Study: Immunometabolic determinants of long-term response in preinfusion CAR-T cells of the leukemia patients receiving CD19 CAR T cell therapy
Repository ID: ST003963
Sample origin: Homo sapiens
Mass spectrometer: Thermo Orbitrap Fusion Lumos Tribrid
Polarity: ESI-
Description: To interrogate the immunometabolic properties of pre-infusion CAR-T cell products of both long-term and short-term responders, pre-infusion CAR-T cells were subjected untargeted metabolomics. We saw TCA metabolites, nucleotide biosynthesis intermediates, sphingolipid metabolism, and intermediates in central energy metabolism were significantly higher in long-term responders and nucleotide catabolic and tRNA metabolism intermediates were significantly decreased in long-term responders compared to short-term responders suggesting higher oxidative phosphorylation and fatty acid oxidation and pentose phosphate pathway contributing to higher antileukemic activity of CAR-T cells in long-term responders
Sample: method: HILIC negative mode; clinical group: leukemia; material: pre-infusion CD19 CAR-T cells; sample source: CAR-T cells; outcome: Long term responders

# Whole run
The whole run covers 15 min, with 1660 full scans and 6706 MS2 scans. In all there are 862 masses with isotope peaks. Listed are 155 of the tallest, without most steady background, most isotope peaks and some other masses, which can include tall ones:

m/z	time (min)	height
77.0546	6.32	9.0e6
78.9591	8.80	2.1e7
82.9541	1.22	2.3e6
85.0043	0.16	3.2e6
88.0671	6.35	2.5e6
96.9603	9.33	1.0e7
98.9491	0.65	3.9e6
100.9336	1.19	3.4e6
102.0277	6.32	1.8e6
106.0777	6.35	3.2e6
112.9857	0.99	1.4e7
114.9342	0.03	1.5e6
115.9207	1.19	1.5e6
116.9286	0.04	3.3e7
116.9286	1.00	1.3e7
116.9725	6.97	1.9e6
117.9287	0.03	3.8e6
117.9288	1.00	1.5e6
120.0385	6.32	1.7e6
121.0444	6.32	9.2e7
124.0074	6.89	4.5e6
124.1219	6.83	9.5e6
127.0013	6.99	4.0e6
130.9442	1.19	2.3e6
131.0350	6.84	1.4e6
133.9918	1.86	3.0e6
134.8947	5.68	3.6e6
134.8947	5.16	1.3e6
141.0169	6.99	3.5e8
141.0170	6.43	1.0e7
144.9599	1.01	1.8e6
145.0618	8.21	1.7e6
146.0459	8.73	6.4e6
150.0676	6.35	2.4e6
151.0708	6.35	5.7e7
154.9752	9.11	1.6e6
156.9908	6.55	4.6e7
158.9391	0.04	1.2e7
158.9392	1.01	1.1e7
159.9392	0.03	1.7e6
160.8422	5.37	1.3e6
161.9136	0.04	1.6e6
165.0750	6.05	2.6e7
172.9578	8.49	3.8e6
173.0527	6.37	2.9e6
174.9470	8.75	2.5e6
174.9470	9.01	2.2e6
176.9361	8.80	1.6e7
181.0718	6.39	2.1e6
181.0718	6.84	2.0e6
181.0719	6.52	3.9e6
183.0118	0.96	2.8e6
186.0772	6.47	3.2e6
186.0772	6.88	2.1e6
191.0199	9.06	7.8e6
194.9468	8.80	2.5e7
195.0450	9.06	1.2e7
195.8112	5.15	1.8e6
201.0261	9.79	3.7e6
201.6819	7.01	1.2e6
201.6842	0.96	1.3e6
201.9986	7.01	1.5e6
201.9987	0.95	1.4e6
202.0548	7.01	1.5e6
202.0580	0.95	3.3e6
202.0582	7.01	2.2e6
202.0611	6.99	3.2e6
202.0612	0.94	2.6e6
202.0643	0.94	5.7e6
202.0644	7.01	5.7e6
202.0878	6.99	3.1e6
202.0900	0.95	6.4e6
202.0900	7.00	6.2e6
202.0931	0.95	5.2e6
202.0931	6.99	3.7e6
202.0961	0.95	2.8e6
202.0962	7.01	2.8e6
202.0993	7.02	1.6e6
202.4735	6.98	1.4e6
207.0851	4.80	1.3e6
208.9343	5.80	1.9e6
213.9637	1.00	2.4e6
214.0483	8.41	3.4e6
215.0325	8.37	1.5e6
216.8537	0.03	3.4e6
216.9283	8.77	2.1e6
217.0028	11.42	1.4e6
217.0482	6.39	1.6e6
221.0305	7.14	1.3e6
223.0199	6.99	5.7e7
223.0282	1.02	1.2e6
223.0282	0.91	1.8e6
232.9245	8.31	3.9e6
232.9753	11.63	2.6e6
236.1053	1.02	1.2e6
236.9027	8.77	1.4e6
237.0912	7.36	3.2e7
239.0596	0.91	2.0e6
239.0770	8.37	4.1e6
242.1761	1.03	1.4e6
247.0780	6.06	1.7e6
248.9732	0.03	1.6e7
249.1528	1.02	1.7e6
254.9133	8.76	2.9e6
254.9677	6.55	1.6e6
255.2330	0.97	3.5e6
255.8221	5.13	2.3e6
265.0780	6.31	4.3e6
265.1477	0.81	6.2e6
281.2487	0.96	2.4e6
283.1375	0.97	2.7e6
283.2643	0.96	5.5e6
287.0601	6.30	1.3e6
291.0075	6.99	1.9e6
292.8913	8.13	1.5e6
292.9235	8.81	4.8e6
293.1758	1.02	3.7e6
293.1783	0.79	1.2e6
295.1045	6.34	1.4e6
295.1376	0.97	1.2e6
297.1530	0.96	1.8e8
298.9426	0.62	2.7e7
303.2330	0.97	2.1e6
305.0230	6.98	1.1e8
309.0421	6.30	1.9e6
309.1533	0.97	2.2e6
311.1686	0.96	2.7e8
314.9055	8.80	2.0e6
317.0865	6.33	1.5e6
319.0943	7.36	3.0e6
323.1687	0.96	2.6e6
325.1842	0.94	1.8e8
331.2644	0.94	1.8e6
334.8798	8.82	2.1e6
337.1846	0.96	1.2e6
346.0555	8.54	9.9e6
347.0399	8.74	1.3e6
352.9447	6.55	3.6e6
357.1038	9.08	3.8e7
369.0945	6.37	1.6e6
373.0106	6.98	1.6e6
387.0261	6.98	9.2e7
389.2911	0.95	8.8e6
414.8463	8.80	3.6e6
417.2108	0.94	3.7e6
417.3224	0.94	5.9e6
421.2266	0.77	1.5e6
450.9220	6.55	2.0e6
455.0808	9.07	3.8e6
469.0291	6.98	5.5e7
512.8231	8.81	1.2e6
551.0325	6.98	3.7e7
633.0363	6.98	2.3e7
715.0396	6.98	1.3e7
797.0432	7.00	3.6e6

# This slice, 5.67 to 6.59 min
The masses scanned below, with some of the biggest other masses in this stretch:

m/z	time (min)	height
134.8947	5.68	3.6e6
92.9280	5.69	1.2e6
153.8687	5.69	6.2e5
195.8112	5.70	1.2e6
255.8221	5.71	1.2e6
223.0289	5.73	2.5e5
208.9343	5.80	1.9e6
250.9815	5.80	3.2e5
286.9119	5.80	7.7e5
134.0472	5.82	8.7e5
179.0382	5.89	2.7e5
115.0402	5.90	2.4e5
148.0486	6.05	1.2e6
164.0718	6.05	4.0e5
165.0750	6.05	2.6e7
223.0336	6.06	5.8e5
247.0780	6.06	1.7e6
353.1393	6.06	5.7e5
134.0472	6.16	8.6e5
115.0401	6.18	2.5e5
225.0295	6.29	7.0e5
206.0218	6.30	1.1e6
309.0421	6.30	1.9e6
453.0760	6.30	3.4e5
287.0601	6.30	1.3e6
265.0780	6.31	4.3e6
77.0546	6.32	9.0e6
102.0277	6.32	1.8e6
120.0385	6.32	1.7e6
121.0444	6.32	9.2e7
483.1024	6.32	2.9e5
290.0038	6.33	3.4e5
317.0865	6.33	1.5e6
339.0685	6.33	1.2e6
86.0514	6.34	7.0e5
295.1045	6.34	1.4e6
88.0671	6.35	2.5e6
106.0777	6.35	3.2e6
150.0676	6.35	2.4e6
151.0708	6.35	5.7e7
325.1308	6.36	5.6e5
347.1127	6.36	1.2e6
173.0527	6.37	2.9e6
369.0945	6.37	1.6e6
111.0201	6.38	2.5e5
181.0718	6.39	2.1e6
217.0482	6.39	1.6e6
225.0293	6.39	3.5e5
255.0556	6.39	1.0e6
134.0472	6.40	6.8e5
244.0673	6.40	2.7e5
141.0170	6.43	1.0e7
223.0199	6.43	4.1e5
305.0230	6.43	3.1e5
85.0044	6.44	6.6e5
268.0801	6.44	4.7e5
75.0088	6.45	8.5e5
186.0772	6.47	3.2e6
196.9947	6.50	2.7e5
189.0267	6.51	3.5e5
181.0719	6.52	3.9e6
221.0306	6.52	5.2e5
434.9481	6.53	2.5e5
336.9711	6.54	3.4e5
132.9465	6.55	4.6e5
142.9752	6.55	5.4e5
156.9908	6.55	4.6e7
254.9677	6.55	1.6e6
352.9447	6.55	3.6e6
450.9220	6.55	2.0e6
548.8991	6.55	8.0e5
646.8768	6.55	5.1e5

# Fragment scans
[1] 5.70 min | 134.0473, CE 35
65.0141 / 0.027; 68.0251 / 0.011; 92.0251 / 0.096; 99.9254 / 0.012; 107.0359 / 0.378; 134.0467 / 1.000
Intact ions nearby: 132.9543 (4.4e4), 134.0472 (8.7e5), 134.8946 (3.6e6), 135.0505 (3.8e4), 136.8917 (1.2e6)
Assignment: The ion is C5H4N5-.

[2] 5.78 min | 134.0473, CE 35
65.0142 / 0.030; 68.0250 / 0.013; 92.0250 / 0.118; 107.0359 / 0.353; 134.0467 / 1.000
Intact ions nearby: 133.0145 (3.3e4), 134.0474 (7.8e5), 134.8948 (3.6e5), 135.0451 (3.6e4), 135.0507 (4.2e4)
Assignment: [M-H]- of C5H5N5: Adenine, Nc1nc[nH]c2ncnc1-2.
Ranked candidates for C5H5N5 [M-H]-:
  Adenine, Nc1nc[nH]c2ncnc1-2, p=0.95
  not listed, p=0.05

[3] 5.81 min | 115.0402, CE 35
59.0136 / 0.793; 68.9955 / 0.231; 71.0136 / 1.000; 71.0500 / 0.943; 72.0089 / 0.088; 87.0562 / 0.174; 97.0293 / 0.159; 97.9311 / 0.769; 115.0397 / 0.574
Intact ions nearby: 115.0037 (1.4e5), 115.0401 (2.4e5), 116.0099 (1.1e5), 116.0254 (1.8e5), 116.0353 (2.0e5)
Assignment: The ion is C5H7O3-.

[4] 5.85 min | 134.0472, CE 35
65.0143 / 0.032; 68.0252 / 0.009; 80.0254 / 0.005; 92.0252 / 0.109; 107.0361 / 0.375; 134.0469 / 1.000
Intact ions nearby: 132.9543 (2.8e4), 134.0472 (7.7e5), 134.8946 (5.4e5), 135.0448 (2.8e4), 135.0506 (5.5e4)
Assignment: Neutral formula C5H5N5 ([M-H]-); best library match Adenine, SMILES Nc1ncnc2[nH]cnc12. Regioisomers cannot be ruled out by MS2. Class: Imidazopyrimidines.

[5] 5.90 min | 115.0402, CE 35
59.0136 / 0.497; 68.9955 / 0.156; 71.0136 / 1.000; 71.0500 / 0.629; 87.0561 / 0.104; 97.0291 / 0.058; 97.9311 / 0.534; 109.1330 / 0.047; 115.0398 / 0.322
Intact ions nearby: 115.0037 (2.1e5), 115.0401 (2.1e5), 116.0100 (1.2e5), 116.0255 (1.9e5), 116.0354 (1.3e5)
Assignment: The ion is C5H7O3-.

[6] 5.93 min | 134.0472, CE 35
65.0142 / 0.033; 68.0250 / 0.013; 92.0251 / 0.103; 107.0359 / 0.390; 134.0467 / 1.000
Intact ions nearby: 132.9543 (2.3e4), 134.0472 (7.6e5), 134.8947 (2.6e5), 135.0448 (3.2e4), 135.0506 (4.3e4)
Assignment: [M-H]- of C5H5N5: Adenine, Nc1nc[nH]c2ncnc1-2.
Ranked candidates for C5H5N5 [M-H]-:
  Adenine, Nc1nc[nH]c2ncnc1-2, p=0.95
  not listed, p=0.05

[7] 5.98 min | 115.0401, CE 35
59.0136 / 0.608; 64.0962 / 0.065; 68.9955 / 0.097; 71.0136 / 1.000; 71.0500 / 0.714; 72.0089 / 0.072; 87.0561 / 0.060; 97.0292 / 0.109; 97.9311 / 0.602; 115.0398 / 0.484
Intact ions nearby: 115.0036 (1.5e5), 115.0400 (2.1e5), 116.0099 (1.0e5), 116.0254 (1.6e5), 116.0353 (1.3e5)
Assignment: The ion is C5H7O3-.

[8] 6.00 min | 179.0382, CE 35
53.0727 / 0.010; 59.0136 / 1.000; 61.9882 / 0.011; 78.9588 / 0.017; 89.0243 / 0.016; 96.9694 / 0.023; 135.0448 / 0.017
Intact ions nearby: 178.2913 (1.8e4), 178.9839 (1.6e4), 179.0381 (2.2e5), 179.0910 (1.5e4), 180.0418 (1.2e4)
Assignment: Best ion formula, uncertain: C6H11O4S-.

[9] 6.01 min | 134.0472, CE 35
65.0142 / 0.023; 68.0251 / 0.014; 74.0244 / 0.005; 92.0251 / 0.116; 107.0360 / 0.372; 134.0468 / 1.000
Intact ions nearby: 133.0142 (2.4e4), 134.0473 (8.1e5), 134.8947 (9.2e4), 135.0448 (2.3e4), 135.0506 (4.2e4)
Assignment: [M-H]- of C5H5N5: Adenine, Nc1nc[nH]c2ncnc1-2.
Ranked candidates for C5H5N5 [M-H]-:
  Adenine, Nc1nc[nH]c2ncnc1-2, p=0.95
  not listed, p=0.05

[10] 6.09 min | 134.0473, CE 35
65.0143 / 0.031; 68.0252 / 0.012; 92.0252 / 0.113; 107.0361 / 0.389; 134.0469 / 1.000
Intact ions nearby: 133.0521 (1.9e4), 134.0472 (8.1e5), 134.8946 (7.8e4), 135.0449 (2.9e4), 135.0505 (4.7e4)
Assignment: [M-H]- of C5H5N5: Adenine, Nc1nc[nH]c2ncnc1-2.
Ranked candidates for C5H5N5 [M-H]-:
  Adenine, Nc1nc[nH]c2ncnc1-2, p=0.95
  not listed, p=0.05

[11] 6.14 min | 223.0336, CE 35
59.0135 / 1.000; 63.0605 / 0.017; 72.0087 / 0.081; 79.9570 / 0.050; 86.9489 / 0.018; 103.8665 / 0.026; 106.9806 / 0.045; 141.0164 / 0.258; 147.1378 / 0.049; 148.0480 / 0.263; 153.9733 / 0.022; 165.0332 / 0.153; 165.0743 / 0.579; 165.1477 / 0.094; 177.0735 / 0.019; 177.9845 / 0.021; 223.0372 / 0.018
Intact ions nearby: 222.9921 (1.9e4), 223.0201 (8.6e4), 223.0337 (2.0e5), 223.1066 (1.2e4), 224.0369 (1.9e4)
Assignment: C7H6F3N2O3-; most likely C5H6N2O as [M+CF3COO]-. No structure assigned. This ion alone may not settle the call.

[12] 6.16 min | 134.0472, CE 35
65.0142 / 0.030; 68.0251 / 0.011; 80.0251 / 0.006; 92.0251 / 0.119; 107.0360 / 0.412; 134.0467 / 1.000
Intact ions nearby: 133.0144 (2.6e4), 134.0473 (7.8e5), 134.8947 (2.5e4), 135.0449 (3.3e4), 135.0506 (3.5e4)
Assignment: Putatively Adenine (C5H5N5, [M-H]-): Nc1ncnc2[nH]cnc12 Stereochemistry is not determined.

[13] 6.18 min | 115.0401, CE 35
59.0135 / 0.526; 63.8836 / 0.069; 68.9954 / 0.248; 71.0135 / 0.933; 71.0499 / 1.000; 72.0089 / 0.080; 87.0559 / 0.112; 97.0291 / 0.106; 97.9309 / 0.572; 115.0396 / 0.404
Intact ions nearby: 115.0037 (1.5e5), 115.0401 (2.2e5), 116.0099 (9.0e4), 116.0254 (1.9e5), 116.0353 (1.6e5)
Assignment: The ion is C5H7O3-.

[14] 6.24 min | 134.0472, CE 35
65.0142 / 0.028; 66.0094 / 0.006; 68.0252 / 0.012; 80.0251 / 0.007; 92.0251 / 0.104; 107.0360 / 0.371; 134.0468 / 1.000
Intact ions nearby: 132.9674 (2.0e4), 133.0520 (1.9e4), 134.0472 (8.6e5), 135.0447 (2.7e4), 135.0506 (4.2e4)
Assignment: Putatively Adenine (C5H5N5, [M-H]-): Nc1ncnc2[nH]cnc12. Belongs to Organoheterocyclic compounds / Imidazopyrimidines.

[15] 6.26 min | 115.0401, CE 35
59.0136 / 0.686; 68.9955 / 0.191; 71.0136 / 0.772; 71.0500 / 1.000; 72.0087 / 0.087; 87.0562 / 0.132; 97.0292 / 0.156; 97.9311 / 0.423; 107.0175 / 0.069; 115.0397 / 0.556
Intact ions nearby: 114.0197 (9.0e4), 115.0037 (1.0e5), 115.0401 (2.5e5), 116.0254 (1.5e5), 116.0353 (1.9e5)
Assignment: The ion is C5H7O3-.

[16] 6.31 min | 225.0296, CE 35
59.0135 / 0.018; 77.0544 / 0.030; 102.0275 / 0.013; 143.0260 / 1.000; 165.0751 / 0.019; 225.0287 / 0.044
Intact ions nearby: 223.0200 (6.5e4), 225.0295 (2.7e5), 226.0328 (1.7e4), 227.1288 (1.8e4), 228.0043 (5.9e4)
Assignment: Ranked ion formulas (unconfirmed): C9H9ClF3O-, score 0.76. The first would be C9H10ClF3O as [M-H]-. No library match.

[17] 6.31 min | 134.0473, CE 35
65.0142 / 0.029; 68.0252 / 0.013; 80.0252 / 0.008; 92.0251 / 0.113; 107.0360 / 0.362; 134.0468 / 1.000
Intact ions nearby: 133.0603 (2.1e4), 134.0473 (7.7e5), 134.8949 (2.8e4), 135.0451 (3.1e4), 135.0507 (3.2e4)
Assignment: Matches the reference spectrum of Adenine. Formula C5H5N5, ion [M-H]-, structure Nc1ncnc2[nH]cnc12. A positional isomer or stereoisomer could give the same spectrum.

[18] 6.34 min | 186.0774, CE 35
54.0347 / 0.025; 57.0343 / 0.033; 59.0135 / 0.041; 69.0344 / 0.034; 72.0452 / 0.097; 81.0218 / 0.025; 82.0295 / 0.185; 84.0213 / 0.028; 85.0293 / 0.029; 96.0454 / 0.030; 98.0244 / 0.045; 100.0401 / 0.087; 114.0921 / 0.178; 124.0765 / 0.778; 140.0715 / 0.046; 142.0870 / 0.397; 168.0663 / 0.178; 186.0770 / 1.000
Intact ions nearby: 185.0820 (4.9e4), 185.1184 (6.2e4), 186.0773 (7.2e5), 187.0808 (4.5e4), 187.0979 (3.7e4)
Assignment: The ion is C8H12NO4-.

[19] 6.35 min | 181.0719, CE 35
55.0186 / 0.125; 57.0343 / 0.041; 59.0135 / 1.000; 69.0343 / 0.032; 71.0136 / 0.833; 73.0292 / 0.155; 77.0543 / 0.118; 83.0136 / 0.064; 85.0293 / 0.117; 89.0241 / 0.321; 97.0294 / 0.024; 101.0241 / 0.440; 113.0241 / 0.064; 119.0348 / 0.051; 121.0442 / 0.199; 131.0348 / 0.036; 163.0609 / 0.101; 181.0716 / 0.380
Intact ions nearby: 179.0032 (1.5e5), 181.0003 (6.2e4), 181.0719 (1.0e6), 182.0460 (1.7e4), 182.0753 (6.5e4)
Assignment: [M-H]- of C6H14O6. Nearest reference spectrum Mannitol, OCC(O)C(O)C(O)C(O)CO; the fit is partial, so an isomer is as likely. Compound class: Organic oxygen compounds / Organooxygen compounds.

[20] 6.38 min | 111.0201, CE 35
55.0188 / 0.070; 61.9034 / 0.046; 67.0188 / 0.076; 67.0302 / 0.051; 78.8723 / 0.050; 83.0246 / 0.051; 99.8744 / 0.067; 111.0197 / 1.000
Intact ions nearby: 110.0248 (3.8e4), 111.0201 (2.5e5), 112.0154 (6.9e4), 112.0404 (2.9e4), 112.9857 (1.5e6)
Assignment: Mass differences fit CO to 83.0246, CO2 to 67.0302. C4H3N2O2-; most likely C4H4N2O2 as [M-H]-. No structure assigned.

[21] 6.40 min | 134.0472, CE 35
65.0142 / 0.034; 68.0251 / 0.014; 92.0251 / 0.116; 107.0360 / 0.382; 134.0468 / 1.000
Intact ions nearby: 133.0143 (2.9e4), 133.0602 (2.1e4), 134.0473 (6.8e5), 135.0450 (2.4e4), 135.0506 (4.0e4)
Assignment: [M-H]- of C5H5N5: Adenine, Nc1nc[nH]c2ncnc1-2.
Ranked candidates for C5H5N5 [M-H]-:
  Adenine, Nc1nc[nH]c2ncnc1-2, p=0.95
  not listed, p=0.05

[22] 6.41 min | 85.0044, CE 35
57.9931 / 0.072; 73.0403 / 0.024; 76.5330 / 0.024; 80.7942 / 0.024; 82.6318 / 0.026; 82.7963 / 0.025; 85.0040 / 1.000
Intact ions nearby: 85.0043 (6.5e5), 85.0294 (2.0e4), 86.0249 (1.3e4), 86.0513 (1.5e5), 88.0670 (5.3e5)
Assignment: Mass differences fit HCN to 57.9931. C2HN2O2-; most likely C2H2N2O2 as [M-H]-. No structure assigned.

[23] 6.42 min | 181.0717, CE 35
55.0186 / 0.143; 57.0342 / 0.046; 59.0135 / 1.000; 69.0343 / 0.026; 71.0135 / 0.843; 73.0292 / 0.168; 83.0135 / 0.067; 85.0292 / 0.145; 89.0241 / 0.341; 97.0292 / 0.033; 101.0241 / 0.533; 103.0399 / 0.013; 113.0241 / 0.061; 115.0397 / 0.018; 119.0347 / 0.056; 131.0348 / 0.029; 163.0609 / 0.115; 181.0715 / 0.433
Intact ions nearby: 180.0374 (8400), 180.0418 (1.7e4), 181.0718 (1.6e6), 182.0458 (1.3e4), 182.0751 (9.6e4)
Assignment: Level 3: C6H14O6 | [M-H]- | Mannitol or isomer | OCC(O)C(O)C(O)C(O)CO Stereochemistry is not determined. Belongs to Organic oxygen compounds > Organooxygen compounds.

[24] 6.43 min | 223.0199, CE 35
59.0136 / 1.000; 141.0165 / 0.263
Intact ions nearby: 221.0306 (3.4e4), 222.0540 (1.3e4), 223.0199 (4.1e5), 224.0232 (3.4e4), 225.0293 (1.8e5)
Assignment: Likely salt cluster ion: C6H9O6Na2-.

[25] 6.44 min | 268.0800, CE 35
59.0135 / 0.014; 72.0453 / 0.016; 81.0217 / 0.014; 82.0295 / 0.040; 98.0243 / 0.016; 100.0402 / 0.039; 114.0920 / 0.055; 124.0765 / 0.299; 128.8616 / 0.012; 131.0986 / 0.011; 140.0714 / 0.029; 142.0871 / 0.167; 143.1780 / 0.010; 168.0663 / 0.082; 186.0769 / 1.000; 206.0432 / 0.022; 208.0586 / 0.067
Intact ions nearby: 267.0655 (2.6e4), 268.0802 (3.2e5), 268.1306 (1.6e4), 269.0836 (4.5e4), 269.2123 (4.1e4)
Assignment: Low-mass fragments fit 168.0663 C8H10NO3-, 142.0871 C7H12NO2-, 124.0765 C7H10NO-, 114.0920 C6H12NO-. No confident formula. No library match.

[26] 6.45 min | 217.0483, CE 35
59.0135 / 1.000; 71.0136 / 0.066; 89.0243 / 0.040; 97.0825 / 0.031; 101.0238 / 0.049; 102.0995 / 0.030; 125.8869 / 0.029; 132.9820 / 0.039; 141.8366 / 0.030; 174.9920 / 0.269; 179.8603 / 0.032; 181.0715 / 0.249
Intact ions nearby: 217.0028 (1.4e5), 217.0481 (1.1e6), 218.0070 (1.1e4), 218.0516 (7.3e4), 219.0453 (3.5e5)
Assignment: Appears at about the same time as scan 19, and together they fit one molecule, C6H14O6, as [M-H]- there and [M+Cl]- here. Mass differences fit HCl to 181.0715. [M+Cl]- of C6H14O6; probably Mannitol, OCC(O)C(O)C(O)C(O)CO or a near isomer. Class: Organooxygen compounds.

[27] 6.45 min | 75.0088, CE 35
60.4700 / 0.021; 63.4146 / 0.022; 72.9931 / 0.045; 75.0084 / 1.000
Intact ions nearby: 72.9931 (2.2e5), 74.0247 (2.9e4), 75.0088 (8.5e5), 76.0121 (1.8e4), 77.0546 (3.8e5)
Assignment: The ion is C2H3O3-. A better scan would help confirm this.

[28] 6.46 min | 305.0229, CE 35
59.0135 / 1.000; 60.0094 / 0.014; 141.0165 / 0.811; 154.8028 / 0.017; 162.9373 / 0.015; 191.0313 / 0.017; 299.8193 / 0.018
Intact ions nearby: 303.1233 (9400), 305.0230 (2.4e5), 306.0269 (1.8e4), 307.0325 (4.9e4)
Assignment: Likely salt cluster ion: C8H12O8Na3-.

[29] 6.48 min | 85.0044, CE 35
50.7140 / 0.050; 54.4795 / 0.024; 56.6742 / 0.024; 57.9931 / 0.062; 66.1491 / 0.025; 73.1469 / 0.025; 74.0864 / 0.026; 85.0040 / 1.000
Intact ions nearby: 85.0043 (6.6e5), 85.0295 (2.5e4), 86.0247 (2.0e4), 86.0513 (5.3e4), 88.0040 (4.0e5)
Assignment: Mass differences fit HCN to 57.9931. C2HN2O2-; most likely C2H2N2O2 as [M-H]-. No structure assigned.

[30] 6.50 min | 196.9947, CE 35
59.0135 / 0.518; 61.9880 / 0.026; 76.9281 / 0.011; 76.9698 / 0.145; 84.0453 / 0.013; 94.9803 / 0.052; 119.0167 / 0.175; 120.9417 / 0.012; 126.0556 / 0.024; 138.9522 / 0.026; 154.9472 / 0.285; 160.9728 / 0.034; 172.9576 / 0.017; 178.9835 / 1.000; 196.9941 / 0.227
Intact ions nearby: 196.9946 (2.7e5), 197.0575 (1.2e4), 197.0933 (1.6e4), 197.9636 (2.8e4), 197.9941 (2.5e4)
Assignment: Formula C5H10O4S2 ([M-H]-), rings plus double bonds: 1. No structure assigned.

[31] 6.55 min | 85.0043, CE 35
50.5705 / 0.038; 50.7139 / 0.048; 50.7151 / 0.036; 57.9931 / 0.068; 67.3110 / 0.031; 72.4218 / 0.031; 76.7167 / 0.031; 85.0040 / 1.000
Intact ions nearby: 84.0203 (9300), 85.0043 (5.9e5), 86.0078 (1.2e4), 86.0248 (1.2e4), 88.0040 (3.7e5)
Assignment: Mass differences fit HCN to 57.9931. The ion is C2HN2O2-. A better scan would help confirm this.

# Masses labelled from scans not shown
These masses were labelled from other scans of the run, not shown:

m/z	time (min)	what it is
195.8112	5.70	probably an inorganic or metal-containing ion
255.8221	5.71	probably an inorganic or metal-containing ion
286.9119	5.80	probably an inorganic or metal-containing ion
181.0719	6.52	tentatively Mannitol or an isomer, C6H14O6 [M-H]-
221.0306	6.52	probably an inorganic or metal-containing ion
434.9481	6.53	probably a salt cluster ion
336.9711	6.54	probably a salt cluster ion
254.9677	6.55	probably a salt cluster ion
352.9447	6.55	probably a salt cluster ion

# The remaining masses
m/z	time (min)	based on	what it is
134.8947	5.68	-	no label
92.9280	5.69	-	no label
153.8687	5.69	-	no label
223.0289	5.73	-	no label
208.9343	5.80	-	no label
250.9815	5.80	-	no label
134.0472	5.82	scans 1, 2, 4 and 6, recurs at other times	Adenine, C5H5N5 [M-H]- (perhaps background, or a peak's tail)
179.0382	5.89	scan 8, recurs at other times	tentatively C6H11O4S- (perhaps background, or a peak's tail)
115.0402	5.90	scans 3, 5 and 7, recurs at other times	C5H7O3- (perhaps background, or a peak's tail)
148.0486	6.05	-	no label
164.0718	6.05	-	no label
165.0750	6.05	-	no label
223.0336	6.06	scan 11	probably C5H6N2O [M+CF3COO]-
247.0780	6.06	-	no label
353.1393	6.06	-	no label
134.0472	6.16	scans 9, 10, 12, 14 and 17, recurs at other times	Adenine, C5H5N5 [M-H]- (perhaps background, or a peak's tail)
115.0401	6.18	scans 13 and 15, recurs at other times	C5H7O3- (perhaps background, or a peak's tail)
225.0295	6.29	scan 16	no label
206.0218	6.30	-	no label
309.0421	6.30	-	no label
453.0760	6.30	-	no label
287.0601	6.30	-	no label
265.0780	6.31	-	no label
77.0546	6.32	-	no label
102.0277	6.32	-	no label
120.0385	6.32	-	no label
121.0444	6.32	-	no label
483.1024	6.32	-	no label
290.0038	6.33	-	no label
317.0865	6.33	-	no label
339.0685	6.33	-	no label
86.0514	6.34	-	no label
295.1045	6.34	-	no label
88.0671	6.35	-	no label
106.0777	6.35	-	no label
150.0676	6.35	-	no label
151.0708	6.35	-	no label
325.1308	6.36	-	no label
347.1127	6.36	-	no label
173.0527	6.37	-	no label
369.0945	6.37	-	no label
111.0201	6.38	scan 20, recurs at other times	probably C4H4N2O2 [M-H]- (perhaps background, or a peak's tail)
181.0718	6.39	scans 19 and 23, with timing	probably [M-H]- of the molecule that gives 217.0482 (likely Mannitol or an isomer)
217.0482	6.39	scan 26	likely Mannitol or an isomer, C6H14O6 [M+Cl]-
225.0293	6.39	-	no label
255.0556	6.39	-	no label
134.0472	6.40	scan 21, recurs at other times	Adenine, C5H5N5 [M-H]- (perhaps background, or a peak's tail)
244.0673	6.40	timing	probably [M+NO3]- of the molecule that gives 217.0482 (likely Mannitol or an isomer)
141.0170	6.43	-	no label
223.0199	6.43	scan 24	probably a salt cluster ion
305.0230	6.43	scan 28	probably a salt cluster ion
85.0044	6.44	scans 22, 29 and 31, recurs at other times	probably C2H2N2O2 [M-H]- (perhaps background, or a peak's tail)
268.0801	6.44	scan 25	no label
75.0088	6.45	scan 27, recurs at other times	probably C2H3O3- (perhaps background, or a peak's tail)
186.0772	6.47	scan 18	C8H12NO4-
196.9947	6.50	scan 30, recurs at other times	probably C5H10O4S2 [M-H]- (perhaps background, or a peak's tail)
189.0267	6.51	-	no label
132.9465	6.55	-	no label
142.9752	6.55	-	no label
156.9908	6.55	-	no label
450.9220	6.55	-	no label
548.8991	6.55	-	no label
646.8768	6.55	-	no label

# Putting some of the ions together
- At 6.39 min, 3 masses probably come from one molecule, likely Mannitol or an isomer (C6H14O6): 217.0482 [M+Cl]-, 181.0718 [M-H]- and 244.0673 [M+NO3]-.